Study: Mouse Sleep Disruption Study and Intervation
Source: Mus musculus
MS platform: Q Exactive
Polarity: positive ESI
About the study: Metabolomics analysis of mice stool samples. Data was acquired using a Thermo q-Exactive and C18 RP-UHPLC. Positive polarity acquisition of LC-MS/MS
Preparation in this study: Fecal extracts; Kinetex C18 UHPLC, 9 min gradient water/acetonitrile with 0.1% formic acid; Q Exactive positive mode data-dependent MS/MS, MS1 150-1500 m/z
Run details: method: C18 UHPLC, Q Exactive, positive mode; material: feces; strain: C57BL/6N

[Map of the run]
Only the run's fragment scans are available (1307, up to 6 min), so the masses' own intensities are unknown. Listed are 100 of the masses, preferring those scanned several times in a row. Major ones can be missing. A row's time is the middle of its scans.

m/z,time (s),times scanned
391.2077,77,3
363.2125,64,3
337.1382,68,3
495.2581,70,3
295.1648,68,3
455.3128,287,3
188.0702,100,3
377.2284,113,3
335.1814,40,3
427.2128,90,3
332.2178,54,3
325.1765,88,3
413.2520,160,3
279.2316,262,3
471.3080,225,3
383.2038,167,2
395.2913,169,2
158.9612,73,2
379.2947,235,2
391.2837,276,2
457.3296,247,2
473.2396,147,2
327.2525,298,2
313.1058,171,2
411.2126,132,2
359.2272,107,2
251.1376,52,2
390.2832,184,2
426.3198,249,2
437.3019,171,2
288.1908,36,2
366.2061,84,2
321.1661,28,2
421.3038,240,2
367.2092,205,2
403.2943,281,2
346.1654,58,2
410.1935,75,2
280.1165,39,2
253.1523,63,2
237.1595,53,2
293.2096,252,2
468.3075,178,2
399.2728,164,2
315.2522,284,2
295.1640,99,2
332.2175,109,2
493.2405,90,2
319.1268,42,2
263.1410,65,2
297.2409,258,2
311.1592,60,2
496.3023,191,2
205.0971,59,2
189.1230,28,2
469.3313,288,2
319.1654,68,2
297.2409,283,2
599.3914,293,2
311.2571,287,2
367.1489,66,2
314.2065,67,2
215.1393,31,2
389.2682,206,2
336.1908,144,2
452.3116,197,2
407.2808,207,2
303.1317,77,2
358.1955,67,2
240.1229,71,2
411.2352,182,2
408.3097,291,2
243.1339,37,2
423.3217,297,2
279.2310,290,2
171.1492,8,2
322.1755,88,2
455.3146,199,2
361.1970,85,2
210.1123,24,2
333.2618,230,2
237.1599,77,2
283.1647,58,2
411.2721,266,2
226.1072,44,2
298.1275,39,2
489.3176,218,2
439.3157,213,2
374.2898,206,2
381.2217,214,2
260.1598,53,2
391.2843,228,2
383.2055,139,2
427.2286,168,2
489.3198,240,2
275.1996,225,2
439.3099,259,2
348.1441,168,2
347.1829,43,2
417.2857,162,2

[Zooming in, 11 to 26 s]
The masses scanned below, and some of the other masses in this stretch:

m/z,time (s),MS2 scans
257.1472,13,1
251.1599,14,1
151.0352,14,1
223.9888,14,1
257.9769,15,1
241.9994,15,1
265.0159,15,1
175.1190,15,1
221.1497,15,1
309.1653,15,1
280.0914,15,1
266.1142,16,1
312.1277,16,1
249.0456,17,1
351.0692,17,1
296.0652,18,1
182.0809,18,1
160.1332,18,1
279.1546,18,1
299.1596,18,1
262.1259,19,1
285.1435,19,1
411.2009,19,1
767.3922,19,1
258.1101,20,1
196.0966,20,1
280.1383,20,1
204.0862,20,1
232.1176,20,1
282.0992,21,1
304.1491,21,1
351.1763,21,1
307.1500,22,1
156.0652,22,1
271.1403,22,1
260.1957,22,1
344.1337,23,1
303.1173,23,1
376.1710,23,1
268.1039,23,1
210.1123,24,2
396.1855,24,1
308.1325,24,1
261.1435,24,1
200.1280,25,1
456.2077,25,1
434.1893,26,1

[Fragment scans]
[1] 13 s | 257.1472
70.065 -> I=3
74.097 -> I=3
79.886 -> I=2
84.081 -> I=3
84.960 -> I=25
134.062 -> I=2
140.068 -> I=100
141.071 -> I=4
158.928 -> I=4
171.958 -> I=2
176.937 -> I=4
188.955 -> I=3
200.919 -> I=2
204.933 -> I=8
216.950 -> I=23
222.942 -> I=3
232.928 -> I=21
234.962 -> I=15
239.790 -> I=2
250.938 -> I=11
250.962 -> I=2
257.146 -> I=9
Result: Composition C10H22N2NaO4+; not identified further. This scan alone may not settle the call.
Fragment ions:
- 140.068: C5H11NNaO2+ loss of C5H11NO2
- 257.146: C10H22N2NaO4+ precursor

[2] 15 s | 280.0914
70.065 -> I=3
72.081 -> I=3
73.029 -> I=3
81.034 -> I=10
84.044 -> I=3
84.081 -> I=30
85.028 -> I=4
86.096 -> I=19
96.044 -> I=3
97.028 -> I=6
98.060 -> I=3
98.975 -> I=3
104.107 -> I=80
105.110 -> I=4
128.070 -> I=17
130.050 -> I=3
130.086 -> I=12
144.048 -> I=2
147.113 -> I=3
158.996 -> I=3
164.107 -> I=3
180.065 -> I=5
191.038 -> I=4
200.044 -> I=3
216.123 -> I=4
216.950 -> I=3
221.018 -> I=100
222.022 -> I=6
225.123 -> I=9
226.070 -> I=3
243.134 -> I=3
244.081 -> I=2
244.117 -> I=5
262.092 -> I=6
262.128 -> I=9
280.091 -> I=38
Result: [M+Na]+ of C8H20NO6P, probably Glycero-3-phosphocholine, C[N+](C)(C)CCOP(=O)([O-])OCC(O)CO. Likely class: Glycerophospholipids.
Fragment ions:
- 81.034: C5H5O+
- 84.081: C5H10N+
- 86.096: C5H12N+ loss of C3H8NaO6P
- 97.028: C5H5O2+
- 104.107: C5H14NO+ choline
- 128.070: C6H10NO2+
- 221.018: C5H11NaO6P+ (*CCOP(=O)([O-])OCC(O)CO)
- 280.091: C8H20NNaO6P+ precursor
Candidates for C8H20NO6P [M+Na]+, with the chance of each:
- Glycero-3-phosphocholine, C[N+](C)(C)CCOP(=O)([O-])OCC(O)CO 0.81
- something else 0.19

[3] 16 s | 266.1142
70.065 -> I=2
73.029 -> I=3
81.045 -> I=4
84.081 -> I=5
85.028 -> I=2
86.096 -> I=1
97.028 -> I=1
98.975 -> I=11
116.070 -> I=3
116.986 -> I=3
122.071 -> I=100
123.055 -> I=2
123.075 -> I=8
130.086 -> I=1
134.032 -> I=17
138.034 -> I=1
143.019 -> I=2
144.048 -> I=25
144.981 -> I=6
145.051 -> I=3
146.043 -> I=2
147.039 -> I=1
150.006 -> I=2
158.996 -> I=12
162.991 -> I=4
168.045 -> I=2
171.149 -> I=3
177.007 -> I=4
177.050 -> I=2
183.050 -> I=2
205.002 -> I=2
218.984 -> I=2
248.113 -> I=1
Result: [M]+ of C12H17N4OS, probably Thiamine, Cc1ncc(C[n+]2csc(CCO)c2C)c(N)n1. The selected precursor is its M+1 isotope peak.

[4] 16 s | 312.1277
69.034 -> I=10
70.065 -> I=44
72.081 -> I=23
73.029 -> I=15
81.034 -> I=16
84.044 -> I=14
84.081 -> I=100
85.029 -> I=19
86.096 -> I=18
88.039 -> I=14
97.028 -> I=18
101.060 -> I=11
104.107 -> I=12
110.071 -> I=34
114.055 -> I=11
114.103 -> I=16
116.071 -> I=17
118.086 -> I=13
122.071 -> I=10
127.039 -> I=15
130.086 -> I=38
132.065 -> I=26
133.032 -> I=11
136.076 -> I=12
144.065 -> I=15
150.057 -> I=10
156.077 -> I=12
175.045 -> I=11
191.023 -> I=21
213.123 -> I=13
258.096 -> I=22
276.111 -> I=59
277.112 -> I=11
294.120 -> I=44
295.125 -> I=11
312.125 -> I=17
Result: C11H22NO9+; most likely C11H21NO9 as [M+H]+. No structure assigned. This scan alone may not settle the call.
Fragment ions:
- 69.034: C4H5O+
- 70.065: C4H8N+
- 72.081: C4H10N+
- 73.029: C3H5O2+
- 81.034: C5H5O+
- 84.044: C4H6NO+
- 84.081: C5H10N+
- 85.029: C4H5O2+
- 86.096: C5H12N+
- 88.039: C3H6NO2+
- 97.028: C5H5O2+
- 101.060: C5H9O2+
- 104.107: C5H14NO+
- 114.055: C5H8NO2+ loss of C6H14O7
- 116.071: C5H10NO2+ loss of C6H12O7
- 118.086: C5H12NO2+ loss of C6H10O7
- 127.039: C6H7O3+
- 132.065: C5H10NO3+ loss of C6H12O6
- 136.076: C8H10NO+
- 144.065: C6H10NO3+ loss of C5H12O6
- 258.096: C11H16NO6+ loss of 3 H2O
- 294.120: C11H20NO8+ loss of H2O

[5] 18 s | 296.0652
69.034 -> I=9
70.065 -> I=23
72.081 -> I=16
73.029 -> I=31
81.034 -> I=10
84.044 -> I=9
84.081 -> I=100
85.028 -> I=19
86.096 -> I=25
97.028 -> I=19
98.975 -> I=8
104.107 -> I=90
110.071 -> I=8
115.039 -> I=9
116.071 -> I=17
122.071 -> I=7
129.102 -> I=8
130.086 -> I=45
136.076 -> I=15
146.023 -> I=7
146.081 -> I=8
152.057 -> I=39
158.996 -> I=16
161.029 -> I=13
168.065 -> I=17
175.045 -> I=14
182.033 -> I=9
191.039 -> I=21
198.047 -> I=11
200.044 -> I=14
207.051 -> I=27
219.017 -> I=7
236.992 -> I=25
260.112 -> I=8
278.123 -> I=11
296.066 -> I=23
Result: Appears at about the same time as scan 2, and together they fit one molecule, C8H20NO6P, as [M+Na]+ there and [M+K]+ here. [M+K]+ of C8H20NO6P, probably Glycero-3-phosphocholine, C[N+](C)(C)CCOP(=O)([O-])OCC(O)CO. Likely class: Glycerophospholipids. This scan alone may not settle the call.
Fragment ions:
- 69.034: C4H5O+
- 70.065: C4H8N+
- 72.081: C4H10N+
- 73.029: C3H5O2+
- 81.034: C5H5O+
- 84.044: C4H6NO+
- 84.081: C5H10N+
- 85.028: C4H5O2+
- 86.096: C5H12N+
- 97.028: C5H5O2+
- 104.107: C5H14NO+ choline
- 115.039: C5H7O3+
- 116.071: C5H10NO2+
- 136.076: C8H10NO+
- 146.081: C6H12NO3+
- 168.065: C8H10NO3+
- 219.017: C6H13KO4P+ loss of C2H7NO2
- 236.992: C5H11KO6P+ (*CCOP(=O)([O-])OCC(O)CO)
- 296.066: C8H20KNO6P+ precursor
Candidates for C8H20NO6P [M+K]+, with the chance of each:
- Glycero-3-phosphocholine, C[N+](C)(C)CCOP(=O)([O-])OCC(O)CO 0.89
- something else 0.11

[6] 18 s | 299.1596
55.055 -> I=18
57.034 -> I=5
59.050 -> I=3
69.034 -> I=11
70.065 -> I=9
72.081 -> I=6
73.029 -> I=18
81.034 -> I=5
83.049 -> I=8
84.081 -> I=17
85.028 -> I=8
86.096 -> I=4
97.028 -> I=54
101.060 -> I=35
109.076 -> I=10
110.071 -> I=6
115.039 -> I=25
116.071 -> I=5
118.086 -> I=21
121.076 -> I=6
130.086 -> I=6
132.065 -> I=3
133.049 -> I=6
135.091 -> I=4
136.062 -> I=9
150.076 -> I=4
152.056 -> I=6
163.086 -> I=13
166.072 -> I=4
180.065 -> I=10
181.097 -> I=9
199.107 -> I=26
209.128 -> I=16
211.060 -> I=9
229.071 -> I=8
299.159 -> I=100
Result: Small ions: 132.065 C5H10NO3+, 118.086 C5H12NO2+, 116.071 C5H10NO2+, 115.039 C5H7O3+, 109.076 C6H9N2+, 86.096 C5H12N+, 85.028 C4H5O2+, 84.081 C5H10N+, 73.029 C3H5O2+, 72.081 C4H10N+, 70.065 C4H8N+, 59.050 C3H7O+, 57.034 C3H5O+, 55.055 C4H7+. Often a marker: 84.081 (lysine or pipecolate immonium), 70.065 (proline immonium); isomers are possible. Tentative formulas, best first: C14H23N2O5+, score 0.43. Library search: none.

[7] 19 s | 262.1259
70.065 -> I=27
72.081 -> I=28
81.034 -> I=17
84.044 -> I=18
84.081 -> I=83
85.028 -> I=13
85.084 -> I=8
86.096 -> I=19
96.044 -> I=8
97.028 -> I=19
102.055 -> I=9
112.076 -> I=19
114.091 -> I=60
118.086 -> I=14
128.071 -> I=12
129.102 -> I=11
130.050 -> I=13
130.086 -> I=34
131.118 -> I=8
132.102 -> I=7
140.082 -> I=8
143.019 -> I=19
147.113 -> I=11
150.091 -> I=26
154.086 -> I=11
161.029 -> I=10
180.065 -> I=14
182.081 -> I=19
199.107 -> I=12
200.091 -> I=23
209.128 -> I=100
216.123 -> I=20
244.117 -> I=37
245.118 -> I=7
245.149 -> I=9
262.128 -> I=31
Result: Best ion formula, uncertain: C11H20NO6+. Likely class: Carboxylic acids and derivatives. This scan alone may not settle the call.
Fragment ions:
- 70.065: C4H8N+ loss of C7H12O6
- 72.081: C4H10N+ loss of C7H10O6
- 81.034: C5H5O+ loss of C6H15NO5
- 84.044: C4H6NO+ loss of C7H14O5
- 84.081: C5H10N+ loss of C6H10O6
- 85.028: C4H5O2+ loss of C7H15NO4
- 86.096: C5H12N+ loss of C6H8O6
- 96.044: C5H6NO+ loss of C6H14O5
- 97.028: C5H5O2+ loss of C6H15NO4
- 102.055: C4H8NO2+ loss of C7H12O4
- 112.076: C6H10NO+ loss of C5H10O5
- 114.091: C6H12NO+ loss of C5H8O5
- 118.086: C5H12NO2+ loss of C6H8O4
- 128.071: C6H10NO2+ loss of C5H10O4
- 130.050: C5H8NO3+ loss of C6H12O3
- 132.102: C6H14NO2+ loss of C5H6O4
- 150.091: C9H12NO+
- 154.086: C8H12NO2+ loss of C3H8O4
- 180.065: C9H10NO3+
- 182.081: C9H12NO3+
- 200.091: C9H14NO4+ loss of C2H6O2
- 216.123: C10H18NO4+ loss of CH2O2
- 244.117: C11H18NO5+ loss of H2O
- 262.128: C11H20NO6+ precursor

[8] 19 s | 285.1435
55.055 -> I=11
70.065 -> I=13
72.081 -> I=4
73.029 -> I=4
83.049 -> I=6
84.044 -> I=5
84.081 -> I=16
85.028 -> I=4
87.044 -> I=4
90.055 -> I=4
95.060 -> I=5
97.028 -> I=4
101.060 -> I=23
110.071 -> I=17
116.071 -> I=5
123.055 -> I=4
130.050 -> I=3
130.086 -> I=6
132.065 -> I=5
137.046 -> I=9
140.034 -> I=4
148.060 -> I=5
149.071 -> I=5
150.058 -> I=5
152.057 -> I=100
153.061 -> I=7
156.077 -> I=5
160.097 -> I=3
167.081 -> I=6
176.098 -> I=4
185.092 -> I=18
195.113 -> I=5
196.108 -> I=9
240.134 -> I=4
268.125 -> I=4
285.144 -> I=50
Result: Best ion formula, uncertain: C13H21N2O5+. This scan alone may not settle the call.
Fragment ions:
- 55.055: C4H7+
- 70.065: C4H8N+
- 83.049: C5H7O+
- 84.044: C4H6NO+
- 84.081: C5H10N+
- 85.028: C4H5O2+
- 95.060: C5H7N2+ loss of C8H14O5
- 101.060: C5H9O2+ loss of C8H12N2O3
- 116.071: C5H10NO2+ loss of C8H11NO3
- 123.055: C6H7N2O+ loss of C7H14O4
- 132.065: C5H10NO3+ loss of C8H11NO2
- 137.046: C4H9O5+ loss of C9H12N2
- 148.060: C5H10NO4+ loss of C8H11NO
- 149.071: C8H9N2O+ loss of C5H12O4
- 167.081: C8H11N2O2+ loss of C5H10O3
- 185.092: C8H13N2O3+ loss of C5H8O2
- 195.113: C10H15N2O2+ loss of C3H6O3
- 285.144: C13H21N2O5+ precursor

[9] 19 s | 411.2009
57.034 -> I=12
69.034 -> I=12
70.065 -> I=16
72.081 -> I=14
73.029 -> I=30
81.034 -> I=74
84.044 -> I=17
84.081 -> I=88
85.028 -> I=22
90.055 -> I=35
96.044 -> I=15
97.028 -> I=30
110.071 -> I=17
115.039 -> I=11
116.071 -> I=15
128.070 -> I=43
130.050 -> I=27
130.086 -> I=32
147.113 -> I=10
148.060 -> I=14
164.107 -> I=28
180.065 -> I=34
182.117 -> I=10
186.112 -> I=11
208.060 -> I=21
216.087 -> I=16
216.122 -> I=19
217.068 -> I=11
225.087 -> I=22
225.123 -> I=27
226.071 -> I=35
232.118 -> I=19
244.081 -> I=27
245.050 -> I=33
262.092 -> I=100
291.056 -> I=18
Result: Small ions: 130.050 C5H8NO3+, 116.071 C5H10NO2+, 115.039 C5H7O3+, 90.055 C3H8NO2+, 85.028 C4H5O2+, 84.081 C5H10N+, 84.044 C4H6NO+, 73.029 C3H5O2+, 72.081 C4H10N+, 70.065 C4H8N+, 57.034 C3H5O+. Often a marker: 84.081 (lysine or pipecolate immonium), 84.044 (glutamate or glutamine fragment), 70.065 (proline immonium); isomers are possible. No formula scored well. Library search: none.

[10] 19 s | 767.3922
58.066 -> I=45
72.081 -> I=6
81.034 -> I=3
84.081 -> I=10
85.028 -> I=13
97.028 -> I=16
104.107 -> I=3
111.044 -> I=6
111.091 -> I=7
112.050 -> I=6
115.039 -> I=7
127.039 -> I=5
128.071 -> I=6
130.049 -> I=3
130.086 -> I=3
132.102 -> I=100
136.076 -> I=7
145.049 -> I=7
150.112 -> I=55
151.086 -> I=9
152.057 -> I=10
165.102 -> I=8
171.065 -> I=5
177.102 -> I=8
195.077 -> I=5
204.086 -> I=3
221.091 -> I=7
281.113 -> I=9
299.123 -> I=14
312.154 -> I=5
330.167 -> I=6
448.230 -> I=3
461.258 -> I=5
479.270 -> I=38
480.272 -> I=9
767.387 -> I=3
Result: Small ions: 150.112 C6H16NO3+, 115.039 C5H7O3+, 111.091 C6H11N2+, 85.028 C4H5O2+, 84.081 C5H10N+, 72.081 C4H10N+, 58.066 C3H8N+. No formula scored well. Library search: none.

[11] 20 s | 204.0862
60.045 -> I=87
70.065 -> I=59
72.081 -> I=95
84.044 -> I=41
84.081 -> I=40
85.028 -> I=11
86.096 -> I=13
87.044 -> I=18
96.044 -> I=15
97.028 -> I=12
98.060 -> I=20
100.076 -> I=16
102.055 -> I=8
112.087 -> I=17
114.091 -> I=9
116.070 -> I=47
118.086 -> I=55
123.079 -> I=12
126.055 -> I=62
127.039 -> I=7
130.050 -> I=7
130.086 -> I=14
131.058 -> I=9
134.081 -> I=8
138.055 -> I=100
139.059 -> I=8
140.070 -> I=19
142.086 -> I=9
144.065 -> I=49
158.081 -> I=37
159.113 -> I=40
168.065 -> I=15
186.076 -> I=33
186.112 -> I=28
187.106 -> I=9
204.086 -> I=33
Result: [M+H-H2O]+ of C8H15NO6; a weak lead is N-acetylglucosamine, CC(=O)NC1C(O)OC(CO)C(O)C1O or something close to it. Likely class: Organooxygen compounds.
Fragment ions:
- 60.045: C2H6NO+ loss of C6H8O4
- 70.065: C4H8N+ loss of C4H6O5
- 72.081: C4H10N+ loss of C4H4O5
- 84.044: C4H6NO+ loss of C4H8O4
- 84.081: C5H10N+ loss of C3H4O5
- 85.028: C4H5O2+ loss of C4H9NO3
- 86.096: C5H12N+ loss of C3H2O5
- 87.044: C4H7O2+ loss of C4H7NO3
- 96.044: C5H6NO+ loss of C3H8O4
- 97.028: C5H5O2+ loss of C3H9NO3
- 98.060: C5H8NO+ loss of C3H6O4
- 100.076: C5H10NO+ loss of C3H4O4
- 102.055: C4H8NO2+ loss of C4H6O3
- 114.091: C6H12NO+ loss of C2H2O4
- 116.070: C5H10NO2+ loss of C3H4O3
- 118.086: C5H12NO2+ loss of C3H2O3
- 126.055: C6H8NO2+ loss of C2H6O3
- 127.039: C6H7O3+ loss of C2H7NO2
- 130.050: C5H8NO3+ loss of C3H6O2
- 134.081: C5H12NO3+ loss of C3H2O2
- 138.055: C7H8NO2+
- 140.070: C7H10NO2+ loss of CH2O2 + H2O
- 142.086: C7H12NO2+ loss of CH2O3
- 144.065: C6H10NO3+ loss of C2H4O2
- 158.081: C7H12NO3+ loss of CH2O2
- 168.065: C8H10NO3+ loss of 2 H2O
- 186.076: C8H12NO4+ loss of H2O
- 204.086: C8H14NO5+ precursor
Candidates, with the chance of each:
- N-acetylglucosamine, CC(=O)NC1C(O)OC(CO)C(O)C1O as [M+H-H2O]+ 0.23
- CC(=O)NC1C2COC(O2)C(O)C1O as [M+H]+ 0.03
- something else 0.74

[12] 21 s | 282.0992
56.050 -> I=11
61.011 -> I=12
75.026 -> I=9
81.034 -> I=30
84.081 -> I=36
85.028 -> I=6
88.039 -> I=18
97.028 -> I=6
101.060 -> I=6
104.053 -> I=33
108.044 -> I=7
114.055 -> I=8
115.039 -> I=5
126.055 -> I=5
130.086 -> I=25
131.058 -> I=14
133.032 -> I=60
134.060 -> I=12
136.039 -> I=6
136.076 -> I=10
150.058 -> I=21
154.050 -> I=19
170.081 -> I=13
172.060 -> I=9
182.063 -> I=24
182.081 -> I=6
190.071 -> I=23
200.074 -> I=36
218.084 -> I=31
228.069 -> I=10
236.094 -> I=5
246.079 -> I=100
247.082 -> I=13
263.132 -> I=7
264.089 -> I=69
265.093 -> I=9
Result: C10H20NO6S+; most likely C10H19NO6S as [M+H]+. No structure assigned.
Fragment ions:
- 56.050: C3H6N+
- 61.011: C2H5S+
- 75.026: C3H7S+
- 81.034: C5H5O+
- 84.081: C5H10N+ loss of C5H10O6S
- 85.028: C4H5O2+ loss of C6H15NO4S
- 88.039: C3H6NO2+ loss of C7H14O4S
- 97.028: C5H5O2+
- 101.060: C5H9O2+ loss of C5H11NO4S
- 104.053: C4H10NS+ loss of C6H10O6
- 108.044: C6H6NO+
- 114.055: C5H8NO2+ loss of C5H12O4S
- 115.039: C5H7O3+ loss of C5H13NO3S
- 126.055: C6H8NO2+
- 133.032: C5H9O2S+ loss of C5H11NO4
- 134.060: C8H8NO+
- 136.039: C7H6NO2+
- 136.076: C8H10NO+
- 150.058: C5H12NO2S+ loss of C5H8O4
- 154.050: C7H8NO3+
- 170.081: C8H12NO3+
- 172.060: C7H10NO4+
- 182.063: C9H12NOS+
- 182.081: C9H12NO3+
- 190.071: C7H12NO5+ loss of C3H8OS
- 200.074: C9H14NO2S+
- 218.084: C9H16NO3S+ loss of CH2O2 + H2O
- 228.069: C10H14NO3S+ loss of 3 H2O
- 236.094: C9H18NO4S+ loss of CH2O2
- 246.079: C10H16NO4S+ loss of 2 H2O
- 264.089: C10H18NO5S+ loss of H2O
Candidates for C10H19NO6S [M+H]+, with the chance of each:
- CSCCC(NCC(=O)C(O)C(O)CO)C(=O)O 0.12
- something else 0.88

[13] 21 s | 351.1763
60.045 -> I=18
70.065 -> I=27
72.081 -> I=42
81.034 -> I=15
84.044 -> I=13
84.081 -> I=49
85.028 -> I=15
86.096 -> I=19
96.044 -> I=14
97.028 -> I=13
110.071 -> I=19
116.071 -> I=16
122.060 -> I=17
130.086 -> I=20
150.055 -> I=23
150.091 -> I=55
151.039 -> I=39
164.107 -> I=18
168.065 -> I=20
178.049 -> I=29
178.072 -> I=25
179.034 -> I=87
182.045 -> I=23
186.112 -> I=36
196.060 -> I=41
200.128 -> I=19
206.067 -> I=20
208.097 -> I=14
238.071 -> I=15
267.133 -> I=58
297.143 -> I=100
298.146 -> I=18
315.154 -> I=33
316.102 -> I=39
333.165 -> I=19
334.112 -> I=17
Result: C14H27N2O8+; most likely C14H26N2O8 as [M+H]+. No structure assigned. This scan alone may not settle the call.
Fragment ions:
- 60.045: C2H6NO+
- 70.065: C4H8N+
- 72.081: C4H10N+
- 81.034: C5H5O+
- 84.044: C4H6NO+
- 84.081: C5H10N+
- 85.028: C4H5O2+
- 86.096: C5H12N+
- 96.044: C5H6NO+
- 97.028: C5H5O2+
- 116.071: C5H10NO2+
- 122.060: C7H8NO+
- 150.055: C8H8NO2+
- 150.091: C9H12NO+
- 151.039: C8H7O3+
- 164.107: C10H14NO+
- 168.065: C8H10NO3+
- 178.049: C9H8NO3+
- 178.072: C6H12NO5+ loss of C8H15NO3
- 179.034: C9H7O4+
- 182.045: C8H8NO4+
- 186.112: C9H16NO3+ loss of C5H11NO5
- 200.128: C10H18NO3+ loss of C4H9NO5
- 206.067: C7H12NO6+ loss of C7H15NO2
- 208.097: C11H14NO3+
- 238.071: C11H12NO5+
- 267.133: C13H19N2O4+
- 297.143: C14H21N2O5+ loss of 3 H2O
- 315.154: C14H23N2O6+ loss of 2 H2O
- 333.165: C14H25N2O7+ loss of H2O

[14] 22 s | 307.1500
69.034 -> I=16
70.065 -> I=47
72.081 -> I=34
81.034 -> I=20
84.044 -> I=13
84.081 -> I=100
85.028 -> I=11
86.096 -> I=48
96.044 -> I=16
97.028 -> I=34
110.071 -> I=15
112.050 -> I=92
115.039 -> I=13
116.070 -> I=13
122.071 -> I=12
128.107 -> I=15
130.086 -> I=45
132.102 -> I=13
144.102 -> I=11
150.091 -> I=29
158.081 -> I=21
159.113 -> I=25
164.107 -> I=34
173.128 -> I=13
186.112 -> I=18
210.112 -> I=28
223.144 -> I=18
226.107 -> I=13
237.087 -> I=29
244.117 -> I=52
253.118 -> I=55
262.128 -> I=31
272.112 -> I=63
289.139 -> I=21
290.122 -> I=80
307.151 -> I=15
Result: C12H23N2O7+; most likely C12H22N2O7 as [M+H]+. No structure assigned.
Fragment ions:
- 69.034: C4H5O+
- 70.065: C4H8N+
- 72.081: C4H10N+
- 81.034: C5H5O+
- 84.044: C4H6NO+
- 84.081: C5H10N+
- 85.028: C4H5O2+
- 86.096: C5H12N+
- 96.044: C5H6NO+
- 97.028: C5H5O2+
- 115.039: C5H7O3+ loss of C7H16N2O4
- 116.070: C5H10NO2+ loss of C7H13NO5
- 128.107: C7H14NO+ loss of C5H9NO6
- 132.102: C6H14NO2+ loss of C6H9NO5
- 144.102: C7H14NO2+ loss of C5H9NO5
- 150.091: C9H12NO+
- 158.081: C7H12NO3+ loss of C5H11NO4
- 159.113: C7H15N2O2+ loss of C5H8O5
- 164.107: C10H14NO+
- 173.128: C8H17N2O2+ loss of C4H6O5
- 186.112: C9H16NO3+ loss of C3H7NO4
- 210.112: C11H16NO3+
- 226.107: C11H16NO4+
- 237.087: C11H13N2O4+
- 244.117: C11H18NO5+ loss of CH5NO2
- 253.118: C12H17N2O4+ loss of 3 H2O
- 262.128: C11H20NO6+ loss of CH3NO
- 272.112: C12H18NO6+ loss of H2O + NH3
- 289.139: C12H21N2O6+ loss of H2O
- 290.122: C12H20NO7+ loss of NH3
- 307.151: C12H23N2O7+ precursor

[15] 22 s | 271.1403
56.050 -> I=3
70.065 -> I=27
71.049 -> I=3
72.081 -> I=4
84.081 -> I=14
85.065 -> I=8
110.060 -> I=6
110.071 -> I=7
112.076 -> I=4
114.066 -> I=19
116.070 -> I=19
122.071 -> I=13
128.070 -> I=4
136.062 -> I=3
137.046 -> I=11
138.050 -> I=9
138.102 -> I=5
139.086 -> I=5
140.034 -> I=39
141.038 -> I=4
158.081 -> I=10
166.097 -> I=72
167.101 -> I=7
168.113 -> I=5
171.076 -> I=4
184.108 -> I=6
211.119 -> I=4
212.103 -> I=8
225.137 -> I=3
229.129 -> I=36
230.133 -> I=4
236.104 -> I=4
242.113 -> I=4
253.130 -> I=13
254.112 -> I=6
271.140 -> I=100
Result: Tentatively CC(=O)NC(CCCNc1nc(O)c(C)[nH]1)C(=O)O (C11H18N4O4, [M+H]+).
Fragment ions:
- 56.050: C3H6N+
- 70.065: C4H8N+
- 72.081: C4H10N+ loss of C7H9N3O4
- 84.081: C5H10N+ loss of C6H9N3O4
- 85.065: C5H9O+ loss of C6H10N4O3
- 110.060: C6H8NO+ loss of C5H11N3O3
- 110.071: C5H8N3+ loss of C6H11NO4
- 112.076: C6H10NO+ loss of C5H9N3O3
- 114.066: C4H8N3O+ loss of C7H11NO3
- 116.070: C5H10NO2+ loss of C6H9N3O2
- 122.071: C6H8N3+ loss of C5H11NO4
- 128.070: C6H10NO2+ loss of C5H9N3O2
- 137.046: C5H5N4O+ loss of C6H14O3
- 138.102: C7H12N3+ loss of C4H7NO4
- 139.086: C7H11N2O+ loss of C4H8N2O3
- 140.034: C6H6NO3+ loss of C5H13N3O
- 158.081: C7H12NO3+ loss of C4H7N3O
- 166.097: C8H12N3O+ loss of C3H7NO3
- 168.113: C8H14N3O+ loss of C3H5NO3
- 171.076: C7H11N2O3+ loss of C4H8N2O
- 184.108: C8H14N3O2+ loss of C3H5NO2
- 211.119: C9H15N4O2+ loss of C2H4O2
- 212.103: C9H14N3O3+ loss of C2H5NO
- 229.129: C9H17N4O3+ loss of C2H2O
- 236.104: C11H14N3O3+ loss of H2O + NH3
- 242.113: C10H16N3O4+ loss of CH3N
- 253.130: C11H17N4O3+ loss of H2O
- 254.112: C11H16N3O4+ loss of NH3
- 271.140: C11H19N4O4+ precursor
Candidates for C11H18N4O4 [M+H]+, with the chance of each:
- CC(=O)NC(CCCNc1nc(O)c(C)[nH]1)C(=O)O 0.66
- something else 0.34

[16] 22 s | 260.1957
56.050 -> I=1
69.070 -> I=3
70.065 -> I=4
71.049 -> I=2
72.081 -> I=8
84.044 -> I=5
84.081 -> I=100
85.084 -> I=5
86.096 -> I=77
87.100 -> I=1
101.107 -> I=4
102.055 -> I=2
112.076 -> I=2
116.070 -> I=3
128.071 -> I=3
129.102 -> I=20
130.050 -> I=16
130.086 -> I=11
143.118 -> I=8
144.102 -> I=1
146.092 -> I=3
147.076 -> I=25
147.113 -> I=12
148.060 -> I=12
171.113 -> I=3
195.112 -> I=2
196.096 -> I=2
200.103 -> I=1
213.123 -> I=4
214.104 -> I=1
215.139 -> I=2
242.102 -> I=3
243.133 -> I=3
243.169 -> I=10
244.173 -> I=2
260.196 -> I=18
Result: C12H26N3O3+; most likely C12H25N3O3 as [M+H]+. No structure assigned. Likely class: Carboxylic acids and derivatives.
Fragment ions:
- 72.081: C4H10N+ loss of C8H16N2O3
- 84.044: C4H6NO+ loss of C8H20N2O2
- 84.081: C5H10N+ loss of C7H16N2O3
- 86.096: C5H12N+ loss of C7H14N2O3
- 129.102: C6H13N2O+ loss of C6H13NO2
- 130.050: C5H8NO3+ loss of C7H18N2
- 143.118: C7H15N2O+ loss of C5H11NO2
- 147.076: C5H11N2O3+ loss of C7H15N
- 147.113: C6H15N2O2+ loss of C6H11NO
- 243.169: C12H23N2O3+ loss of NH3
- 260.196: C12H26N3O3+ precursor
Candidates for C12H25N3O3 [M+H]+, with the chance of each:
- Lysyl-Isoleucine, CCC(C)C(NC(=O)C(N)CCCCN)C(=O)O 0.09
- isoleucyl-lysine, CCC(C)C(N)C(=O)NC(CCCCN)C(=O)O 0.05
- H-Lys-Leu-OH, CC(C)CC(NC(=O)C(N)CCCCN)C(=O)O 0.05
- 6-amino-2-(2-aminohexanoylamino)hexanoic acid, CCCCC(N)C(=O)NC(CCCCN)C(=O)O 0.03
- something else 0.78

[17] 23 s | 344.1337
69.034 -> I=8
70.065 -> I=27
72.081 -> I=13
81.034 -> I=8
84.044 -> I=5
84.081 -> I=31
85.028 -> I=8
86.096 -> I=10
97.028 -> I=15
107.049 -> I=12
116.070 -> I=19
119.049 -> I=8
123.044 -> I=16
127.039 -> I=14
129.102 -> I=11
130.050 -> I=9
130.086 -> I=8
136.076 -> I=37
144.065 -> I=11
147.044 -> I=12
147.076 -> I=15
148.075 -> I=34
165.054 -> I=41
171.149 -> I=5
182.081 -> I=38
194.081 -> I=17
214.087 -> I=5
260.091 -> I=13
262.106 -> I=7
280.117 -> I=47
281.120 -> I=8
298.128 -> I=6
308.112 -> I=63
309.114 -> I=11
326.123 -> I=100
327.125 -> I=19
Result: Likely N-Fructosyl tyrosine, O=C(O)C(Cc1ccc(O)cc1)NCC1(O)OC(CO)C(O)C1O or a close isomer (C15H21NO8, [M+H]+).
Fragment ions:
- 69.034: C4H5O+
- 70.065: C4H8N+
- 72.081: C4H10N+
- 81.034: C5H5O+
- 84.044: C4H6NO+
- 84.081: C5H10N+
- 85.028: C4H5O2+
- 86.096: C5H12N+
- 97.028: C5H5O2+
- 107.049: C7H7O+
- 116.070: C5H10NO2+
- 119.049: C8H7O+
- 123.044: C7H7O2+
- 127.039: C6H7O3+
- 130.050: C5H8NO3+
- 136.076: C8H10NO+
- 144.065: C6H10NO3+
- 147.044: C9H7O2+ loss of C6H15NO6
- 148.075: C9H10NO+ loss of C6H12O7
- 165.054: C9H9O3+ loss of C6H13NO5
- 182.081: C9H12NO3+ loss of C6H10O5
- 194.081: C10H12NO3+ loss of C5H10O5
- 214.087: C13H12NO2+
- 260.091: C14H14NO4+
- 262.106: C14H16NO4+
- 280.117: C14H18NO5+ loss of CH2O2 + H2O
- 298.128: C14H20NO6+ loss of CH2O2
- 308.112: C15H18NO6+ loss of 2 H2O
- 326.123: C15H20NO7+ loss of H2O
Candidates for C15H21NO8 [M+H]+, with the chance of each:
- N-Fructosyl tyrosine, O=C(O)C(Cc1ccc(O)cc1)NCC1(O)OC(CO)C(O)C1O 0.27
- N-(1-deoxy-fructopyranos-1-yl)-tyrosine betaine, O=C(O)C(Cc1ccc(O)cc1)NCC1(O)OCC(O)C(O)C1O 0.15
- O=C(O)C(Cc1ccc(O)cc1)NCC(=O)C(O)C(O)C(O)CO 0.03
- something else 0.55

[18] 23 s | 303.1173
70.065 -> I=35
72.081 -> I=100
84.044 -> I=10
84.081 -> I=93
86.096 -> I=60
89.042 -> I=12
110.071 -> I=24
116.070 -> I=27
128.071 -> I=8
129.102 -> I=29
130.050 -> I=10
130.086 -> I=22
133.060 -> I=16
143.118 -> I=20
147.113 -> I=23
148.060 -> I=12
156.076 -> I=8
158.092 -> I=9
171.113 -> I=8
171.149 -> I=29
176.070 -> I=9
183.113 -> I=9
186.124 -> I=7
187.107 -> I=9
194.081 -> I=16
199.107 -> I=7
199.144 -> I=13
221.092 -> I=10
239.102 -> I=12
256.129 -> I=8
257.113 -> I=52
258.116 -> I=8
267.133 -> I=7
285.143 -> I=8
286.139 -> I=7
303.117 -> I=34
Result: C12H19N2O7+; most likely C12H18N2O7 as [M+H]+. No structure assigned.
Fragment ions:
- 70.065: C4H8N+
- 72.081: C4H10N+
- 84.044: C4H6NO+
- 84.081: C5H10N+
- 86.096: C5H12N+
- 116.070: C5H10NO2+ loss of C7H9NO5
- 128.071: C6H10NO2+ loss of C6H9NO5
- 129.102: C6H13N2O+ loss of C6H6O6
- 130.050: C5H8NO3+ loss of C7H11NO4
- 133.060: C4H9N2O3+ loss of C8H10O4
- 143.118: C7H15N2O+ loss of C5H4O6
- 147.113: C6H15N2O2+ loss of C6H4O5
- 148.060: C5H10NO4+ loss of C7H9NO3
- 171.113: C8H15N2O2+ loss of C4H4O5
- 171.149: C9H19N2O+ loss of C3O6
- 176.070: C10H10NO2+
- 183.113: C9H15N2O2+ loss of C3H4O5
- 187.107: C8H15N2O3+ loss of C4H4O4
- 194.081: C10H12NO3+ loss of C2H7NO4
- 199.107: C9H15N2O3+ loss of C3H4O4
- 221.092: C11H13N2O3+
- 239.102: C11H15N2O4+ loss of CH2O2 + H2O
- 257.113: C11H17N2O5+ loss of CH2O2
- 303.117: C12H19N2O7+ precursor

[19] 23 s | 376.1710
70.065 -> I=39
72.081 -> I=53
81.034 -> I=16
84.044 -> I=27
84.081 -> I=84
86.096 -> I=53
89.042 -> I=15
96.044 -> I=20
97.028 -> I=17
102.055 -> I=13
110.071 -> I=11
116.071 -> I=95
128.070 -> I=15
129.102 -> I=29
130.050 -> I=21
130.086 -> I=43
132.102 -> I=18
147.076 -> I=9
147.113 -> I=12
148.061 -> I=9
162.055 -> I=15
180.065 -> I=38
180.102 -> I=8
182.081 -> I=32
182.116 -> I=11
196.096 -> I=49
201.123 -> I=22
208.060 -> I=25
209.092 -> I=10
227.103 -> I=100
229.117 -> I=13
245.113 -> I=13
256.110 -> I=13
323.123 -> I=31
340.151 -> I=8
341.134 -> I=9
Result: Small ions: 130.050 C5H8NO3+, 116.071 C5H10NO2+, 102.055 C4H8NO2+, 86.096 C5H12N+, 84.081 C5H10N+, 84.044 C4H6NO+, 72.081 C4H10N+, 70.065 C4H8N+. Often a marker: 86.096 (leucine or isoleucine immonium), 84.081 (lysine or pipecolate immonium), 84.044 (glutamate or glutamine fragment); isomers are possible. Tentative formulas, best first: C15H26N3O8+, score 0.20. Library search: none.

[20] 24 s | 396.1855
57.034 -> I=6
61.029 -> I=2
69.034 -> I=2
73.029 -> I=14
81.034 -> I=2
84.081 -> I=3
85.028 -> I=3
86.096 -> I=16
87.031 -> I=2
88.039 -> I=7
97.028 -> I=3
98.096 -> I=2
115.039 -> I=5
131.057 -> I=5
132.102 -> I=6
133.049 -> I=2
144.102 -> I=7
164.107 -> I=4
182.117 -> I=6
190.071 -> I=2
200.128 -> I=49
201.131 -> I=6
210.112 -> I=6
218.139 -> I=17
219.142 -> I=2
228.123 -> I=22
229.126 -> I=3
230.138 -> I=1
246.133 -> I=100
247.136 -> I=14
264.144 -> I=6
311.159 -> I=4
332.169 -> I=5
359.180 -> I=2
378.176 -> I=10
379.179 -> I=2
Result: C16H30NO10+; most likely C16H29NO10 as [M+H]+. No structure assigned.
Fragment ions:
- 57.034: C3H5O+
- 73.029: C3H5O2+
- 86.096: C5H12N+
- 88.039: C3H6NO2+
- 115.039: C5H7O3+
- 132.102: C6H14NO2+
- 144.102: C7H14NO2+
- 164.107: C10H14NO+
- 182.117: C10H16NO2+
- 200.128: C10H18NO3+ loss of C6H12O7
- 210.112: C11H16NO3+
- 218.139: C10H20NO4+ loss of C6H10O6
- 228.123: C11H18NO4+ loss of C5H12O6
- 246.133: C11H20NO5+ loss of C5H10O5
- 264.144: C11H22NO6+ loss of C5H8O4
- 332.169: C15H26NO7+ loss of CH2O2 + H2O
- 378.176: C16H28NO9+ loss of H2O

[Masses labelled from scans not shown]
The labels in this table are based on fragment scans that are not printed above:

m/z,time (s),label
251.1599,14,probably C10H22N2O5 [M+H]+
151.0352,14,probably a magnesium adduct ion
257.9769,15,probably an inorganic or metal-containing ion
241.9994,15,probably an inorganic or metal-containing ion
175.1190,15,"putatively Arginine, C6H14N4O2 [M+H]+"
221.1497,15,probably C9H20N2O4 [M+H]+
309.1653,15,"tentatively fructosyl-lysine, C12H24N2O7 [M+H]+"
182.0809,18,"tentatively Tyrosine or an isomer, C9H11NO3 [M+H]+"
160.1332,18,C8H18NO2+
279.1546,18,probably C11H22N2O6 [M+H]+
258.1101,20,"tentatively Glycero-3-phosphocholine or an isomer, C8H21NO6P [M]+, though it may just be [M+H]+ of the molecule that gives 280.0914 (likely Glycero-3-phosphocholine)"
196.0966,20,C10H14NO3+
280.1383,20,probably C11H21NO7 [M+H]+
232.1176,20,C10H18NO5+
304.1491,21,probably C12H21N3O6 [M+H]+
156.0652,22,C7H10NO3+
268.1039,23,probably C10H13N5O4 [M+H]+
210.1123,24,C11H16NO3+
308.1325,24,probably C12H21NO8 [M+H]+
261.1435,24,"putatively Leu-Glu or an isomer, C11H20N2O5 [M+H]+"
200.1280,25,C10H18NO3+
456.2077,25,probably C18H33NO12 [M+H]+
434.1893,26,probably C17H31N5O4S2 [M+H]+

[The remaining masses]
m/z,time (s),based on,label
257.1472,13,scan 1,probably C10H22N2NaO4+
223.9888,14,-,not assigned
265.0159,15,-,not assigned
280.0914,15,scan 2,"likely Glycero-3-phosphocholine, C8H20NO6P [M+Na]+"
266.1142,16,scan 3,perhaps an isotope peak of C12H17N4OS+
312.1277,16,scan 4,probably C11H21NO9 [M+H]+
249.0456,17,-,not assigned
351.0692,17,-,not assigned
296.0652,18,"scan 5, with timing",probably [M+K]+ of the molecule that gives 280.0914 (likely Glycero-3-phosphocholine)
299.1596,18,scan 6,not assigned
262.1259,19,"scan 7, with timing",probably [M+H-H2O]+ of the molecule that gives 280.1383 (C11H21NO7)
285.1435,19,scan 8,tentatively C13H21N2O5+
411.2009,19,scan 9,not assigned
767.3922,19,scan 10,not assigned
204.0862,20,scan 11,"tentatively N-acetylglucosamine or an isomer, C8H15NO6 [M+H-H2O]+"
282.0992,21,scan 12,probably C10H19NO6S [M+H]+
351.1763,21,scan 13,probably C14H26N2O8 [M+H]+
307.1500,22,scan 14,probably C12H22N2O7 [M+H]+
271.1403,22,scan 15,"tentatively CC(=O)NC(CCCNc1nc(O)c(C)[nH]1)C(=O)O, C11H18N4O4 [M+H]+"
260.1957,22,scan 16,probably C12H25N3O3 [M+H]+
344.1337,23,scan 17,"likely N-Fructosyl tyrosine or an isomer, C15H21NO8 [M+H]+"
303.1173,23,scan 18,probably C12H18N2O7 [M+H]+
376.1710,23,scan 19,not assigned
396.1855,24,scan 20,probably C16H29NO10 [M+H]+

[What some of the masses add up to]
- At 15 s, 2 masses probably come from one molecule, likely Glycero-3-phosphocholine (C8H20NO6P): 280.0914 [M+Na]+ and 296.0652 [M+K]+.
- At 20 s, 2 masses probably come from one molecule, C11H21NO7: 280.1383 [M+H]+ and 262.1259 [M+H-H2O]+.